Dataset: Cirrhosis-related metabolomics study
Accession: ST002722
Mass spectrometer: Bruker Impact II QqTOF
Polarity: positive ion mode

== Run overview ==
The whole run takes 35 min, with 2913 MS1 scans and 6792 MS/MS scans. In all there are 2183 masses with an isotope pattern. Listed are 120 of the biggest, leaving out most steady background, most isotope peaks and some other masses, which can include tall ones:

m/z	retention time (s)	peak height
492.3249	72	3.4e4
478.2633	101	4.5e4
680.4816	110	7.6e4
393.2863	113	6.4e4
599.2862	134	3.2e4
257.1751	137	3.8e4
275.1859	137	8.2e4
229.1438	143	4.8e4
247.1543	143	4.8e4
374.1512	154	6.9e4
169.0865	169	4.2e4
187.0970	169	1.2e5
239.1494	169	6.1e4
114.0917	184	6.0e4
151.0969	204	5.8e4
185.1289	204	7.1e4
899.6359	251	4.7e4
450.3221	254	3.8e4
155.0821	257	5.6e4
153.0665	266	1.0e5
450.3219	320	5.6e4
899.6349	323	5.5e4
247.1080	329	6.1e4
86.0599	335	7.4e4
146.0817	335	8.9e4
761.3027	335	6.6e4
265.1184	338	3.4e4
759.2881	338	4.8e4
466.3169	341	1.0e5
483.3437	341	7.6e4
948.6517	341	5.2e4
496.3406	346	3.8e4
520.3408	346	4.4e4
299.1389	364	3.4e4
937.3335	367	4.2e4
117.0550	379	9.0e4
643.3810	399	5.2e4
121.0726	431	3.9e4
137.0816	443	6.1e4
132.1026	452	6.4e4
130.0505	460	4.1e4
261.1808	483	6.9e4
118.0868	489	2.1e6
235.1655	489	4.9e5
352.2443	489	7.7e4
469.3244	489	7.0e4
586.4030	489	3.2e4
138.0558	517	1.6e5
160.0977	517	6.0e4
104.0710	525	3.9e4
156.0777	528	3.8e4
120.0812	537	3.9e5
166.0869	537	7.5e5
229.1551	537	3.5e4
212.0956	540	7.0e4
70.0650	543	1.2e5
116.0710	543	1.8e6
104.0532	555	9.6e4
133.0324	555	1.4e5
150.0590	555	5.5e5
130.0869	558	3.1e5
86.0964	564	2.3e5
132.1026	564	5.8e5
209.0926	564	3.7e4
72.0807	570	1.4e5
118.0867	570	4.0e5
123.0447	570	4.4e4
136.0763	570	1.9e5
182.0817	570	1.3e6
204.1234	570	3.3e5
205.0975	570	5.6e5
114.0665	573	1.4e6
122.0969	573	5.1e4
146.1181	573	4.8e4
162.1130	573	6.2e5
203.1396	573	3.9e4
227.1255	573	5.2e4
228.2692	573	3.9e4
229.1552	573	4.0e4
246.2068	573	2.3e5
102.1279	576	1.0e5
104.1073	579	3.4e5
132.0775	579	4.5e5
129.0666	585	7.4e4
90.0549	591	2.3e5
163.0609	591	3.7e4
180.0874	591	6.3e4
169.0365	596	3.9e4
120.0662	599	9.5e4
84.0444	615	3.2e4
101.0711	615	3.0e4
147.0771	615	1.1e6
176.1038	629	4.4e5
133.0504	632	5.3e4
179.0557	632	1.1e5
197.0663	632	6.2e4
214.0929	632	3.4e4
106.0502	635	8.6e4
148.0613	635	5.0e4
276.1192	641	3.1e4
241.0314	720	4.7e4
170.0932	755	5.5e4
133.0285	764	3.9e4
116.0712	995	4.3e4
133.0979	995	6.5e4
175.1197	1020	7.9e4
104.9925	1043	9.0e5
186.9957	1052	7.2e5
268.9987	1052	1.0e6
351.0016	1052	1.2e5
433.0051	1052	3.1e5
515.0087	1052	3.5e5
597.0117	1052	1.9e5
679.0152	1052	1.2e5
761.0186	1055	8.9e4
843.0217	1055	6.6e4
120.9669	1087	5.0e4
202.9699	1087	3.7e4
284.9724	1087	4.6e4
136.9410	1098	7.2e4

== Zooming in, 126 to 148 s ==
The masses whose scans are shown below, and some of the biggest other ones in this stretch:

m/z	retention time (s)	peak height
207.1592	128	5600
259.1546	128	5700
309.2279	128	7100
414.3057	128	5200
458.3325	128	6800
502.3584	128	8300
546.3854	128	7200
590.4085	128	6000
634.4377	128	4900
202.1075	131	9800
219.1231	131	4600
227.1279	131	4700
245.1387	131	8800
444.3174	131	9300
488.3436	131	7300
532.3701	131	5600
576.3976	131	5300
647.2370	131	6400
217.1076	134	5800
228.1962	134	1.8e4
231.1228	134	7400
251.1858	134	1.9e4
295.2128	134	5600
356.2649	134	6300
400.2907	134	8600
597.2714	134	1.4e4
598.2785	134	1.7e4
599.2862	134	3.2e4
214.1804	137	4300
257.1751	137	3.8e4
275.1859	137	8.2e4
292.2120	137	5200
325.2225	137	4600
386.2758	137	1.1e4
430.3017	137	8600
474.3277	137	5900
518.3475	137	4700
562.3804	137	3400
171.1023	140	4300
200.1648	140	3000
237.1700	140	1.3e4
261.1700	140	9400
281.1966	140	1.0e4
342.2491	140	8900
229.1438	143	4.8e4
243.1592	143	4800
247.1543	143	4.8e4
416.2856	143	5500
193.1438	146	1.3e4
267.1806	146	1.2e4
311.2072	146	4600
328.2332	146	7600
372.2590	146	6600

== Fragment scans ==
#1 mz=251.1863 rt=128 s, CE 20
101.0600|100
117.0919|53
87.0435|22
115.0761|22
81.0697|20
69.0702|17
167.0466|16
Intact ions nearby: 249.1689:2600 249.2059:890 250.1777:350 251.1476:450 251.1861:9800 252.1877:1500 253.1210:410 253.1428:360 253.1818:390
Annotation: Ranked ion formulas (unconfirmed): C12H27O5+, score 0.82. The first would be C12H26O5 as [M+H]+. If C12H27O5+: assigned ions: 117.0919 C6H13O2+, 115.0761 C6H11O2+, 101.0600 C5H9O2+, 87.0435 C4H7O2+, 81.0697 C6H9+, 69.0702 C5H9+. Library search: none.

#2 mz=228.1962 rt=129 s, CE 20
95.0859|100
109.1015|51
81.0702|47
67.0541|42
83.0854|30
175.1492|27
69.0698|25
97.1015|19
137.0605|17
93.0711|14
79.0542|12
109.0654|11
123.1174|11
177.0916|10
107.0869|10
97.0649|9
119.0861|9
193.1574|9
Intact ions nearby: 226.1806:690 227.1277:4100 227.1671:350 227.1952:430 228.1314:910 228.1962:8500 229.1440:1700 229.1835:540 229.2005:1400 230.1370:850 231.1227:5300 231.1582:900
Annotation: Ion formula C13H26NO2+; adduct and structure open. Confidence 1.00.
Fragment ions:
  m/z 67.0541 C5H7+ (C8H19NO2 lost)
  m/z 69.0698 C5H9+ (C8H17NO2 lost)
  m/z 79.0542 C6H7+
  m/z 81.0702 C6H9+ (C7H17NO2 lost)
  m/z 83.0854 C6H11+ (C7H15NO2 lost)
  m/z 93.0711 C7H9+
  m/z 95.0859 C7H11+ (C6H15NO2 lost)
  m/z 97.0649 C6H9O+ (C7H17NO lost)
  m/z 97.1015 C7H13+ (C6H13NO2 lost)
  m/z 107.0869 C8H11+
  m/z 109.0654 C7H9O+
  m/z 109.1015 C8H13+ (C5H13NO2 lost)
  m/z 119.0861 C9H11+
  m/z 123.1174 C9H15+ (C4H11NO2 lost)
  m/z 175.1492 C13H19+ (2 H2O + NH3 lost)

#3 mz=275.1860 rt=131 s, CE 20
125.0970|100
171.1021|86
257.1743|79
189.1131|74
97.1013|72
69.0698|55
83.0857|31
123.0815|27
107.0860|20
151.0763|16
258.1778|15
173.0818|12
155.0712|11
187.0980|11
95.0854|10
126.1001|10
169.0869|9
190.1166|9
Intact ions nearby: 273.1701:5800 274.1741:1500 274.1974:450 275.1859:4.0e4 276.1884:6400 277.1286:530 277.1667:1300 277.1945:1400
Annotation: C14H27O5+; most likely C14H26O5 as [M+H]+. No structure assigned. Confidence 0.97. Class: Hydroxy acids and derivatives.
Fragment ions:
  m/z 69.0698 C5H9+
  m/z 83.0857 C6H11+ (C8H16O5 lost)
  m/z 95.0854 C7H11+ (C7H16O5 lost)
  m/z 97.1013 C7H13+ (C7H14O5 lost)
  m/z 107.0860 C8H11+
  m/z 123.0815 C8H11O+
  m/z 125.0970 C8H13O+ (C6H14O4 lost)
  m/z 151.0763 C9H11O2+
  m/z 171.1021 C9H15O3+ (C5H12O2 lost)
  m/z 173.0818 C8H13O4+ (C6H14O lost)
  m/z 187.0980 C9H15O4+ (C5H12O lost)
  m/z 189.1131 C9H17O4+ (C5H10O lost)
  m/z 257.1743 C14H25O4+ (H2O lost)

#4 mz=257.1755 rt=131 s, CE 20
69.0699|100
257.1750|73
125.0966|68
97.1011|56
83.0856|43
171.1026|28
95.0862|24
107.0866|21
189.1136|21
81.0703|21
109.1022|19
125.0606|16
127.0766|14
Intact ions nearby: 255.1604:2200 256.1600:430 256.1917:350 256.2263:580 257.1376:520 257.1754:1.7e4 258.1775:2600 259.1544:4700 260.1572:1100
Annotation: Elutes with scan 3, and the two masses fit one molecule, C14H26O5, as [M+H]+ there and [M+H-H2O]+ here. The ion is then C14H25O4+.
Fragment ions:
  m/z 69.0699 C5H9+ (C9H16O4 lost)
  m/z 81.0703 C6H9+ (C8H16O4 lost)
  m/z 83.0856 C6H11+ (C8H14O4 lost)
  m/z 95.0862 C7H11+ (C7H14O4 lost)
  m/z 97.1011 C7H13+ (C7H12O4 lost)
  m/z 107.0866 C8H11+ (C6H14O4 lost)
  m/z 109.1022 C8H13+ (C6H12O4 lost)
  m/z 125.0606 C7H9O2+ (C7H16O2 lost)
  m/z 125.0966 C8H13O+ (C6H12O3 lost)
  m/z 127.0766 C7H11O2+ (C7H14O2 lost)
  m/z 171.1026 C9H15O3+ (C5H10O lost)
  m/z 189.1136 C9H17O4+ (C5H8 lost)
  m/z 257.1750 C14H25O4+ (precursor)
Possible structures for C14H24O4 [M+H]+ (probability):
  1,7-dioxacyclohexadecane-8,16-dione, O=C1CCCCCCCC(=O)OCCCCCO1, p=30%
  3,3-dimethyl-1,5-dioxacyclotetradecane-6,14-dione, CC1(C)COC(=O)CCCCCCCC(=O)OC1, p=24%
  something else, p=46%

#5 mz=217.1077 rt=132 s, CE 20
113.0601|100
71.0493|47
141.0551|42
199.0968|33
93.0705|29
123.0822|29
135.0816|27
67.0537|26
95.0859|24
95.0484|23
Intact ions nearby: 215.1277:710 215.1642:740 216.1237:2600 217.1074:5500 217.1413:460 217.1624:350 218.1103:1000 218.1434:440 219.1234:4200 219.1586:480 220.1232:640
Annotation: Ion formula probably C10H17O5+. This spectrum alone may not be enough to confirm it. Confidence 0.80.
Fragment ions:
  m/z 67.0537 C5H7+ (C5H10O5 lost)
  m/z 71.0493 C4H7O+ (C6H10O4 lost)
  m/z 93.0705 C7H9+ (C3H8O5 lost)
  m/z 95.0484 C6H7O+ (C4H10O4 lost)
  m/z 95.0859 C7H11+ (C3H6O5 lost)
  m/z 113.0601 C6H9O2+ (C4H8O3 lost)
  m/z 123.0822 C8H11O+ (C2H6O4 lost)
  m/z 135.0816 C9H11O+
  m/z 141.0551 C7H9O3+ (C3H8O2 lost)
  m/z 199.0968 C10H15O4+ (H2O lost)

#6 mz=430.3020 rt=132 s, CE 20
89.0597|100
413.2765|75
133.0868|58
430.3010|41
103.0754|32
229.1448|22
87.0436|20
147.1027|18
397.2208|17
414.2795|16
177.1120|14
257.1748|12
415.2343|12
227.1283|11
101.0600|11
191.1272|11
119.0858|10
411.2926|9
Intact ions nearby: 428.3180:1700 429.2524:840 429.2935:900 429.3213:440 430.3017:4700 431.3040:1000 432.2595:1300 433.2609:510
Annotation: C19H44NO9+; most likely C19H40O9 as [M+NH4]+. No structure assigned. Confidence 0.88. Class: Organooxygen compounds.
Fragment ions:
  m/z 87.0436 C4H7O2+
  m/z 89.0597 C4H9O2+
  m/z 101.0600 C5H9O2+
  m/z 103.0754 C5H11O2+
  m/z 119.0858 C9H11+
  m/z 133.0868 C6H13O3+
  m/z 147.1027 C7H15O3+
  m/z 177.1120 C8H17O4+
  m/z 191.1272 C9H19O4+
  m/z 227.1283 C12H19O4+
  m/z 229.1448 C12H21O4+
  m/z 413.2765 C19H41O9+ (NH3 lost)
  m/z 430.3010 C19H44NO9+ (precursor)

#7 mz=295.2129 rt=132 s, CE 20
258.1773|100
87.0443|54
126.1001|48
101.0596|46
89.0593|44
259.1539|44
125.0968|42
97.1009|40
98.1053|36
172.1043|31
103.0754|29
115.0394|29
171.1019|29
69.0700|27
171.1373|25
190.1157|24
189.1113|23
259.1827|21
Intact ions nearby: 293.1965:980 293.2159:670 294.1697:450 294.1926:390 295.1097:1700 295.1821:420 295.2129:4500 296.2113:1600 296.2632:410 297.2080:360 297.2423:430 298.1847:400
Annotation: By mass alone: 97.1009 C7H13+, 89.0593 C4H9O2+, 87.0443 C4H7O2+, 69.0700 C5H9+. No confident formula. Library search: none.

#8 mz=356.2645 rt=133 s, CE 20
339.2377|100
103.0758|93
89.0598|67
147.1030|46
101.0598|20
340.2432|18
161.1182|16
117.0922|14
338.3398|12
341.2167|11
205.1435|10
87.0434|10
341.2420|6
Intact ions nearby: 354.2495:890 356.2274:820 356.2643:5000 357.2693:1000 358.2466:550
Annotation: C16H38NO7+; most likely C16H34O7 as [M+NH4]+. No structure assigned. Confidence 0.91. Class: Organooxygen compounds. A better scan would help confirm this.
Fragment ions:
  m/z 87.0434 C4H7O2+
  m/z 89.0598 C4H9O2+
  m/z 101.0598 C5H9O2+
  m/z 103.0758 C5H11O2+
  m/z 117.0922 C6H13O2+
  m/z 147.1030 C7H15O3+
  m/z 161.1182 C8H17O3+
  m/z 339.2377 C16H35O7+ (NH3 lost)
Possible structures for C16H34O7 [M+NH4]+ (probability):
  OCCCOCCCOCCCOCCCOCCOCCO (in silico), p=7%
  CC(O)COC(C)COC(C)COC(C)COCCOCCO, p=4%
  something else, p=89%

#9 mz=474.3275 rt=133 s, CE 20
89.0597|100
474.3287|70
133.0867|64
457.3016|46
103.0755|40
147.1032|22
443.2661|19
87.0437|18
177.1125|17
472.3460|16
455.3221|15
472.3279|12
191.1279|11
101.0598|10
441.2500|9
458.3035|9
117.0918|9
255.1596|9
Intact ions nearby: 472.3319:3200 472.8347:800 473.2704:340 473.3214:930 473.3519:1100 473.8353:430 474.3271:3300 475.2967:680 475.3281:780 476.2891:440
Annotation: C21H48NO10+; most likely C21H44O10 as [M+NH4]+. No structure assigned. Confidence 0.88.
Fragment ions:
  m/z 87.0437 C4H7O2+
  m/z 89.0597 C4H9O2+
  m/z 101.0598 C5H9O2+
  m/z 103.0755 C5H11O2+
  m/z 117.0918 C6H13O2+
  m/z 133.0867 C6H13O3+
  m/z 147.1032 C7H15O3+
  m/z 177.1125 C8H17O4+
  m/z 191.1279 C9H19O4+
  m/z 255.1596 C14H23O4+
  m/z 457.3016 C21H45O10+ (NH3 lost)
  m/z 474.3287 C21H48NO10+ (precursor)

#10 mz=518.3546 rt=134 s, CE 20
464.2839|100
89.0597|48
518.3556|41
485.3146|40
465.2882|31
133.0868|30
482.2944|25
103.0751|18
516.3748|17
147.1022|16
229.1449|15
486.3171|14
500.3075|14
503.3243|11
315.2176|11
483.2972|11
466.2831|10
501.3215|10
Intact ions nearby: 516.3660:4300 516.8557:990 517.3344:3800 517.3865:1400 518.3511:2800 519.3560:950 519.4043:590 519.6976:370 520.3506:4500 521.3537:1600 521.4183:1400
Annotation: Ion formula probably C23H52NO11+. This spectrum alone may not be enough to confirm it. Some main peaks are unassigned, so the spectrum may be mixed.

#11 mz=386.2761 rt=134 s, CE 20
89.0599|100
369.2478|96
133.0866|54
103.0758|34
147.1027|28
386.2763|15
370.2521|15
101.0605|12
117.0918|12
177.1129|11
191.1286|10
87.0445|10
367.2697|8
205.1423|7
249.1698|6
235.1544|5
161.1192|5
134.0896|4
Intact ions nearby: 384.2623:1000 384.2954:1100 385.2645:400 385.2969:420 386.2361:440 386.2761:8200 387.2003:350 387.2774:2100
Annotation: C17H40NO8+; most likely C17H36O8 as [M+NH4]+. No structure assigned. Confidence 0.95. Class: Organooxygen compounds.
Fragment ions:
  m/z 87.0445 C4H7O2+
  m/z 89.0599 C4H9O2+
  m/z 101.0605 C5H9O2+
  m/z 103.0758 C5H11O2+
  m/z 117.0918 C6H13O2+
  m/z 133.0866 C6H13O3+
  m/z 147.1027 C7H15O3+
  m/z 161.1192 C8H17O3+
  m/z 177.1129 C8H17O4+
  m/z 191.1286 C9H19O4+
  m/z 205.1423 C10H21O4+
  m/z 369.2478 C17H37O8+ (NH3 lost)
  m/z 386.2763 C17H40NO8+ (precursor)

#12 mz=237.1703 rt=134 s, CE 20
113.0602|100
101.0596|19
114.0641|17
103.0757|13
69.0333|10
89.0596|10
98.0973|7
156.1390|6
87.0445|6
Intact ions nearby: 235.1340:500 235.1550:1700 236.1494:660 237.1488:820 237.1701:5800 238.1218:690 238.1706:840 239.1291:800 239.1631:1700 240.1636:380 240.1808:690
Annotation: Ion formula probably C11H25O5+. Confidence 0.53.
Fragment ions:
  m/z 69.0333 C4H5O+
  m/z 87.0445 C4H7O2+
  m/z 89.0596 C4H9O2+ (C7H16O3 lost)
  m/z 101.0596 C5H9O2+
  m/z 103.0757 C5H11O2+ (C6H14O3 lost)
  m/z 113.0602 C6H9O2+

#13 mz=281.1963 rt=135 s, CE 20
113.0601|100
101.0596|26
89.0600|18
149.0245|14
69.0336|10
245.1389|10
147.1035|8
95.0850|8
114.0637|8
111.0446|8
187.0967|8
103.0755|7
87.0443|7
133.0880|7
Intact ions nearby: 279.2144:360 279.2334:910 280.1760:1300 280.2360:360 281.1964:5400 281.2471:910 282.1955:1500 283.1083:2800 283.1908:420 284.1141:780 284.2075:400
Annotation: Ion formula probably C13H29O6+. Another ion of the same compound would help confirm this. Confidence 0.80.
Fragment ions:
  m/z 69.0336 C4H5O+
  m/z 87.0443 C4H7O2+
  m/z 89.0600 C4H9O2+ (C9H20O4 lost)
  m/z 95.0850 C7H11+
  m/z 101.0596 C5H9O2+
  m/z 103.0755 C5H11O2+ (C8H18O4 lost)
  m/z 111.0446 C6H7O2+
  m/z 113.0601 C6H9O2+
  m/z 147.1035 C7H15O3+ (C6H14O3 lost)

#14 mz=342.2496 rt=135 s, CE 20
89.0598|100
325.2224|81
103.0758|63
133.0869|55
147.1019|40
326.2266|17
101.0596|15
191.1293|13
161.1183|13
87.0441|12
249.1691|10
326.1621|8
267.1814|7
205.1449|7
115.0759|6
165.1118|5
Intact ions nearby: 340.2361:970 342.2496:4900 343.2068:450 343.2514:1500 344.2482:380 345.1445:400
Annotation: C15H36NO7+; most likely C15H32O7 as [M+NH4]+. No structure assigned. Confidence 0.91. Class: Organooxygen compounds.
Fragment ions:
  m/z 87.0441 C4H7O2+
  m/z 89.0598 C4H9O2+
  m/z 101.0596 C5H9O2+
  m/z 103.0758 C5H11O2+
  m/z 115.0759 C6H11O2+
  m/z 133.0869 C6H13O3+
  m/z 147.1019 C7H15O3+
  m/z 161.1183 C8H17O3+
  m/z 165.1118 C7H17O4+ (C8H19NO3 lost)
  m/z 249.1691 C12H25O5+
  m/z 267.1814 C12H27O6+ (C3H9NO lost)
  m/z 325.2224 C15H33O7+ (NH3 lost)

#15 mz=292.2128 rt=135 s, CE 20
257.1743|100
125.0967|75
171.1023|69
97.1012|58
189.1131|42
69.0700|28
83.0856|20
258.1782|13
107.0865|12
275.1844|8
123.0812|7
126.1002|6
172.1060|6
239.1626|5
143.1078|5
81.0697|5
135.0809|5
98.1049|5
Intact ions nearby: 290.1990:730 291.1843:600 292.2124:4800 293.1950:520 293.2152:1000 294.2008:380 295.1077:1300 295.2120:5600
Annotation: Elutes with scan 3, and together they fit one molecule, C14H26O5, as [M+H]+ there and [M+NH4]+ here. Tentatively neopentyl glycol azelate, CC(C)(CO)COC(=O)CCCCCCCC(=O)O (C14H26O5, [M+NH4]+). Confidence 0.54. Class: Hydroxy acids and derivatives.
Fragment ions:
  m/z 69.0700 C5H9+
  m/z 81.0697 C6H9+
  m/z 83.0856 C6H11+
  m/z 97.1012 C7H13+ (C7H17NO5 lost)
  m/z 107.0865 C8H11+
  m/z 123.0812 C8H11O+
  m/z 125.0967 C8H13O+
  m/z 135.0809 C9H11O+
  m/z 143.1078 C8H15O2+ (C6H15NO3 lost)
  m/z 189.1131 C9H17O4+ (C5H13NO lost)
  m/z 257.1743 C14H25O4+ (H2O + NH3 lost)
  m/z 275.1844 C14H27O5+ (NH3 lost)
Possible structures for C14H26O5 [M+NH4]+ (probability):
  neopentyl glycol azelate, CC(C)(CO)COC(=O)CCCCCCCC(=O)O, p=54%
  9-(5-hydroxypentoxy)-9-oxononanoic acid, O=C(O)CCCCCCCC(=O)OCCCCCO, p=4%
  something else, p=42%

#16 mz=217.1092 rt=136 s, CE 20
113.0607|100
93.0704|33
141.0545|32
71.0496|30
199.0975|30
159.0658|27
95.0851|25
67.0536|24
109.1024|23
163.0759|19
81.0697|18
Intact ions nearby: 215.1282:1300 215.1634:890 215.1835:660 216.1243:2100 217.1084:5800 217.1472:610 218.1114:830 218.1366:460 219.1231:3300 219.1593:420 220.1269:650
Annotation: Mass differences fit H2O to 199.0975, C6H10O4 to 71.0496. By mass alone: 109.1024 C8H13+, 93.0704 C7H9+. No confident formula. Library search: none.

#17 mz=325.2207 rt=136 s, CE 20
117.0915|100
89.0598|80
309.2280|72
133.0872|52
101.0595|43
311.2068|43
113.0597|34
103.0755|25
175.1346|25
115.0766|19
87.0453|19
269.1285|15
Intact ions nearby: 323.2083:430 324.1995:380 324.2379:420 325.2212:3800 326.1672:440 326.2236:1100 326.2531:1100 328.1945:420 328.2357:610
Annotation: Appears at about the same time as scan 14, and together they fit one molecule, C15H32O7, as [M+NH4]+ there and [M+H]+ here. That would make the ion C15H33O7+.
Fragment ions:
  m/z 87.0453 C4H7O2+
  m/z 89.0598 C4H9O2+
  m/z 101.0595 C5H9O2+
  m/z 103.0755 C5H11O2+
  m/z 113.0597 C6H9O2+
  m/z 115.0766 C6H11O2+
  m/z 117.0915 C6H13O2+
  m/z 133.0872 C6H13O3+ (C9H20O4 lost)
  m/z 175.1346 C9H19O3+ (C6H14O4 lost)
  m/z 311.2068 C14H31O7+ (CH2 lost)

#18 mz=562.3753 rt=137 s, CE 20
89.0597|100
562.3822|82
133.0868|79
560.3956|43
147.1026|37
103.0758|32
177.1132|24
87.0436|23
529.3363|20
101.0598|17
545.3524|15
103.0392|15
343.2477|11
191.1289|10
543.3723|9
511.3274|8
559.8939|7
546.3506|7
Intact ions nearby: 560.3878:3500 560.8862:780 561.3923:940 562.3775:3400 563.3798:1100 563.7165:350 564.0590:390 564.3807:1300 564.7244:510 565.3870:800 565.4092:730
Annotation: C25H56NO12+; most likely C25H52O12 as [M+NH4]+. No structure assigned. Confidence 0.93.
Fragment ions:
  m/z 87.0436 C4H7O2+
  m/z 89.0597 C4H9O2+
  m/z 101.0598 C5H9O2+
  m/z 103.0392 C4H7O3+
  m/z 103.0758 C5H11O2+
  m/z 133.0868 C6H13O3+
  m/z 147.1026 C7H15O3+
  m/z 177.1132 C8H17O4+
  m/z 191.1289 C9H19O4+
  m/z 545.3524 C25H53O12+ (NH3 lost)
  m/z 546.3506 C24H52NO12+ (CH4 lost)
  m/z 562.3822 C25H56NO12+ (precursor)
Possible structures for C25H52O12 [M+NH4]+ (probability):
  CC(C)OCCOCCOCCOCCOCCOCCOCCOCCOCCOCCOCCO, p=6%
  CCOCCOCCOCCOCCOCCOCCOCCOCCOCCOCCOCCOC, p=5%
  CC(COCCOCCOCCOCCOCCO)OCC(C)OCC(C)OCCOCCOCCO (in silico), p=4%
  something else, p=85%

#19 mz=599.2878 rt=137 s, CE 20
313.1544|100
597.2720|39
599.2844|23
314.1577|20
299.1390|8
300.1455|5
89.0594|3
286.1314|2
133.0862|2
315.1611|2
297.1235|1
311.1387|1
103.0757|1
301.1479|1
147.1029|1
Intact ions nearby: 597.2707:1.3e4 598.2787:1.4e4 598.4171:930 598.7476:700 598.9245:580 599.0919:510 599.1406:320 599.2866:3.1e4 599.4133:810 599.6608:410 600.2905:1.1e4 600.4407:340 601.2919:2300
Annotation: Ion formula probably C34H39N4O6+. This spectrum alone may not be enough to confirm it. Confidence 0.82.
Fragment ions:
  m/z 299.1390 C17H19N2O3+
  m/z 300.1455 C14H22NO6+
  m/z 599.2844 C34H39N4O6+ (precursor)

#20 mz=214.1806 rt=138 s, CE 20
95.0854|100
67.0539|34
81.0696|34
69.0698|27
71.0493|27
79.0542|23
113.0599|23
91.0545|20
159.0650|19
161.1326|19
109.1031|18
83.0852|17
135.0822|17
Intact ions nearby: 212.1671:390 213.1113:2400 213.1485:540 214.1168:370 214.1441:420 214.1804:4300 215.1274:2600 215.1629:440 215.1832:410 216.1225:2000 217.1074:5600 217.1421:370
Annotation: Ion formula C12H24NO2+; adduct and structure open. Confidence 1.00.
Fragment ions:
  m/z 67.0539 C5H7+ (C7H17NO2 lost)
  m/z 69.0698 C5H9+ (C7H15NO2 lost)
  m/z 71.0493 C4H7O+ (C8H17NO lost)
  m/z 79.0542 C6H7+
  m/z 81.0696 C6H9+ (C6H15NO2 lost)
  m/z 83.0852 C6H11+ (C6H13NO2 lost)
  m/z 91.0545 C7H7+
  m/z 95.0854 C7H11+ (C5H13NO2 lost)
  m/z 113.0599 C6H9O2+ (C6H15N lost)
  m/z 161.1326 C12H17+ (2 H2O + NH3 lost)

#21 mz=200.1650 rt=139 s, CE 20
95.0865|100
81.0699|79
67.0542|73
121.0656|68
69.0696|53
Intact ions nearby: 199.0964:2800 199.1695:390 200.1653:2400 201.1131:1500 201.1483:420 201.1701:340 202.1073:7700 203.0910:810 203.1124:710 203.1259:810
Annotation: Ion formula C11H22NO2+; adduct and structure open. Confidence 1.00.
Fragment ions:
  m/z 67.0542 C5H7+ (C6H15NO2 lost)
  m/z 69.0696 C5H9+ (C6H13NO2 lost)
  m/z 81.0699 C6H9+ (C5H13NO2 lost)
  m/z 95.0865 C7H11+ (C4H11NO2 lost)

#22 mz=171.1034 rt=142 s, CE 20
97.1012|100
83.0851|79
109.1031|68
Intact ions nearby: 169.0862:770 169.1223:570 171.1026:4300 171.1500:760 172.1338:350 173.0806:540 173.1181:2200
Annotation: Appears at about the same time as scan 3, which has this ion among its fragments, so it may be a piece broken off in the ion source. Without that clue: Ion formula C9H15O3+; adduct and structure open. A better scan would help confirm this. Confidence 0.98.
Fragment ions:
  m/z 83.0851 C6H11+ (C3H4O3 lost)
  m/z 97.1012 C7H13+ (C2H2O3 lost)

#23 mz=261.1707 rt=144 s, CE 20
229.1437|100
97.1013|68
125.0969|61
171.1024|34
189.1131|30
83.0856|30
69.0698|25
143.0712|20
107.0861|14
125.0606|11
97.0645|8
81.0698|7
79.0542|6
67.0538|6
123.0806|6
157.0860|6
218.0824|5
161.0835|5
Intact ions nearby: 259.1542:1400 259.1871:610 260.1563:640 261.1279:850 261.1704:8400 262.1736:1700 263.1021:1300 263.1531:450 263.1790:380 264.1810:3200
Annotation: C13H25O5+; most likely C13H24O5 as [M+H]+. No structure assigned. Confidence 0.90.
Fragment ions:
  m/z 67.0538 C5H7+ (C8H18O5 lost)
  m/z 69.0698 C5H9+ (C8H16O5 lost)
  m/z 79.0542 C6H7+
  m/z 81.0698 C6H9+ (C7H16O5 lost)
  m/z 83.0856 C6H11+ (C7H14O5 lost)
  m/z 97.0645 C6H9O+ (C7H16O4 lost)
  m/z 97.1013 C7H13+ (C6H12O5 lost)
  m/z 107.0861 C8H11+
  m/z 123.0806 C8H11O+
  m/z 125.0606 C7H9O2+
  m/z 125.0969 C8H13O+ (C5H12O4 lost)
  m/z 143.0712 C7H11O3+ (C6H14O2 lost)
  m/z 157.0860 C8H13O3+ (C5H12O2 lost)
  m/z 171.1024 C9H15O3+ (C4H10O2 lost)
  m/z 189.1131 C9H17O4+ (C4H8O lost)
  m/z 229.1437 C12H21O4+ (CH4O lost)
Possible structures for C13H24O5 [M+H]+ (probability):
  9-(4-hydroxybutoxy)-9-oxononanoic acid, O=C(O)CCCCCCCC(=O)OCCCCO, p=19%
  COCCCOC(=O)CCCCCCCC(=O)O (in silico), p=11%
  9-(3-hydroxybutoxy)-9-oxononanoic acid, CC(O)CCOC(=O)CCCCCCCC(=O)O, p=4%
  something else, p=66%

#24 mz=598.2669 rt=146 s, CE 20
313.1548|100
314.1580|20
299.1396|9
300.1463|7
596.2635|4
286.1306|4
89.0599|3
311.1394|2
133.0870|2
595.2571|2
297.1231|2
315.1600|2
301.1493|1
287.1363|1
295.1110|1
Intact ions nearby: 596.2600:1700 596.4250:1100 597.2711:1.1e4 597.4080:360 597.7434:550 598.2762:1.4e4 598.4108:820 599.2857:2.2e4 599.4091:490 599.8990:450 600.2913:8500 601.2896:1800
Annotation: Ranked ion formulas (unconfirmed): C32H40NO10+, score 0.18. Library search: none.

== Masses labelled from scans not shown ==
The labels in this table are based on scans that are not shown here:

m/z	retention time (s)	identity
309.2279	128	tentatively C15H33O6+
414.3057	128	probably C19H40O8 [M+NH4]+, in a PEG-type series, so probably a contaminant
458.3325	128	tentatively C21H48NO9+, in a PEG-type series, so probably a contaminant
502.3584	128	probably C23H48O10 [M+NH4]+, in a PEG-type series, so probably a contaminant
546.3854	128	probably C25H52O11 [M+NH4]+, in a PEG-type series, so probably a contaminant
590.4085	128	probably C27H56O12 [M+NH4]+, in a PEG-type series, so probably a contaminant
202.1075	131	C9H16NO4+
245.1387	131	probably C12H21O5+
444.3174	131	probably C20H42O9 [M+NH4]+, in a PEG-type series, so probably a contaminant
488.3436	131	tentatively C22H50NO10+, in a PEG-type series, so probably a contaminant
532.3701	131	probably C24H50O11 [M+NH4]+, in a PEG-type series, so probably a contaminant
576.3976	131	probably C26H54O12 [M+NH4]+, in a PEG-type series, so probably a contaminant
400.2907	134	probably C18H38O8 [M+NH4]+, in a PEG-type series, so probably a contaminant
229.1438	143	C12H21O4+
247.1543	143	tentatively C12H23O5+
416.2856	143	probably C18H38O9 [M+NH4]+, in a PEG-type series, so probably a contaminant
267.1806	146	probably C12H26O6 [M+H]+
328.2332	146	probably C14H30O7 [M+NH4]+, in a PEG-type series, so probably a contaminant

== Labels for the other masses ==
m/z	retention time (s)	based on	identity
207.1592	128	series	probably a PEG-type polymer or detergent, one of a series with steps of C2H4O
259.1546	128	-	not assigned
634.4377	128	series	probably a PEG-type polymer or detergent, one of a series with steps of C2H4O
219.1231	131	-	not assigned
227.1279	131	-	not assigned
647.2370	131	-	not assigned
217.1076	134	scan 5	tentatively C10H17O5+
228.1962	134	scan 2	C13H26NO2+
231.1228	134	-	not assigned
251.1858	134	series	probably a PEG-type polymer or detergent, one of a series with steps of C2H4O
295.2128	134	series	probably a PEG-type polymer or detergent, one of a series with steps of C2H4O
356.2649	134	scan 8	probably C16H34O7 [M+NH4]+, in a PEG-type series, so probably a contaminant
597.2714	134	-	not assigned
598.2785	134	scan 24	not assigned
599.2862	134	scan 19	tentatively C34H39N4O6+
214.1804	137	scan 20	C12H24NO2+
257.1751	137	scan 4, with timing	probably [M+H-H2O]+ of the molecule that gives 292.2120 (tentatively neopentyl glycol azelate), usually a lab contaminant
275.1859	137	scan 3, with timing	probably [M+H]+ of the molecule that gives 292.2120 (tentatively neopentyl glycol azelate), usually a lab contaminant
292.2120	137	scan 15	tentatively neopentyl glycol azelate, C14H26O5 [M+NH4]+, usually a lab contaminant
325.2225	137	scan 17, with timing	probably [M+H]+ of the molecule that gives 342.2491 (C15H32O7), in a PEG-type series, so probably a contaminant
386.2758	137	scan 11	probably C17H36O8 [M+NH4]+, in a PEG-type series, so probably a contaminant
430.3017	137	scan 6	probably C19H40O9 [M+NH4]+, in a PEG-type series, so probably a contaminant
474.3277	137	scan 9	probably C21H44O10 [M+NH4]+, in a PEG-type series, so probably a contaminant
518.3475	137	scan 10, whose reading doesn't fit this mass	not assigned
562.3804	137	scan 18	probably C25H52O12 [M+NH4]+
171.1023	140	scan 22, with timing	C9H15O3+, probably an in-source fragment of the molecule that gives 261.1700 (C13H24O5)
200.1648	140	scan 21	C11H22NO2+
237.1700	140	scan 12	tentatively C11H25O5+
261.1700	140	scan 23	probably C13H24O5 [M+H]+
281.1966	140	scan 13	tentatively C13H29O6+
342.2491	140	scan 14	probably C15H32O7 [M+NH4]+, in a PEG-type series, so probably a contaminant
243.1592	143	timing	probably [M+H-H2O]+ of the molecule that gives 261.1700 (C13H24O5)
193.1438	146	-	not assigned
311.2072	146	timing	probably [M+H]+ of the molecule that gives 328.2332 (C14H30O7), in a PEG-type series, so probably a contaminant
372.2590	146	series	probably a PEG-type polymer or detergent, one of a series with steps of C2H4O

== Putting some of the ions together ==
- At 137 s, 3 masses probably come from one molecule, tentatively neopentyl glycol azelate (C14H26O5), usually a lab contaminant: 292.2120 [M+NH4]+, 275.1859 [M+H]+ and 257.1751 [M+H-H2O]+.
- At 140 s, 3 masses probably come from one molecule, C13H24O5: 261.1700 [M+H]+, 243.1592 [M+H-H2O]+ and 171.1023 fragment.
- At 140 s, 2 masses probably come from one molecule, C15H32O7, in a PEG-type series, so probably a contaminant: 342.2491 [M+NH4]+ and 325.2225 [M+H]+.
- At 146 s, 2 masses probably come from one molecule, C14H30O7, in a PEG-type series, so probably a contaminant: 328.2332 [M+NH4]+ and 311.2072 [M+H]+.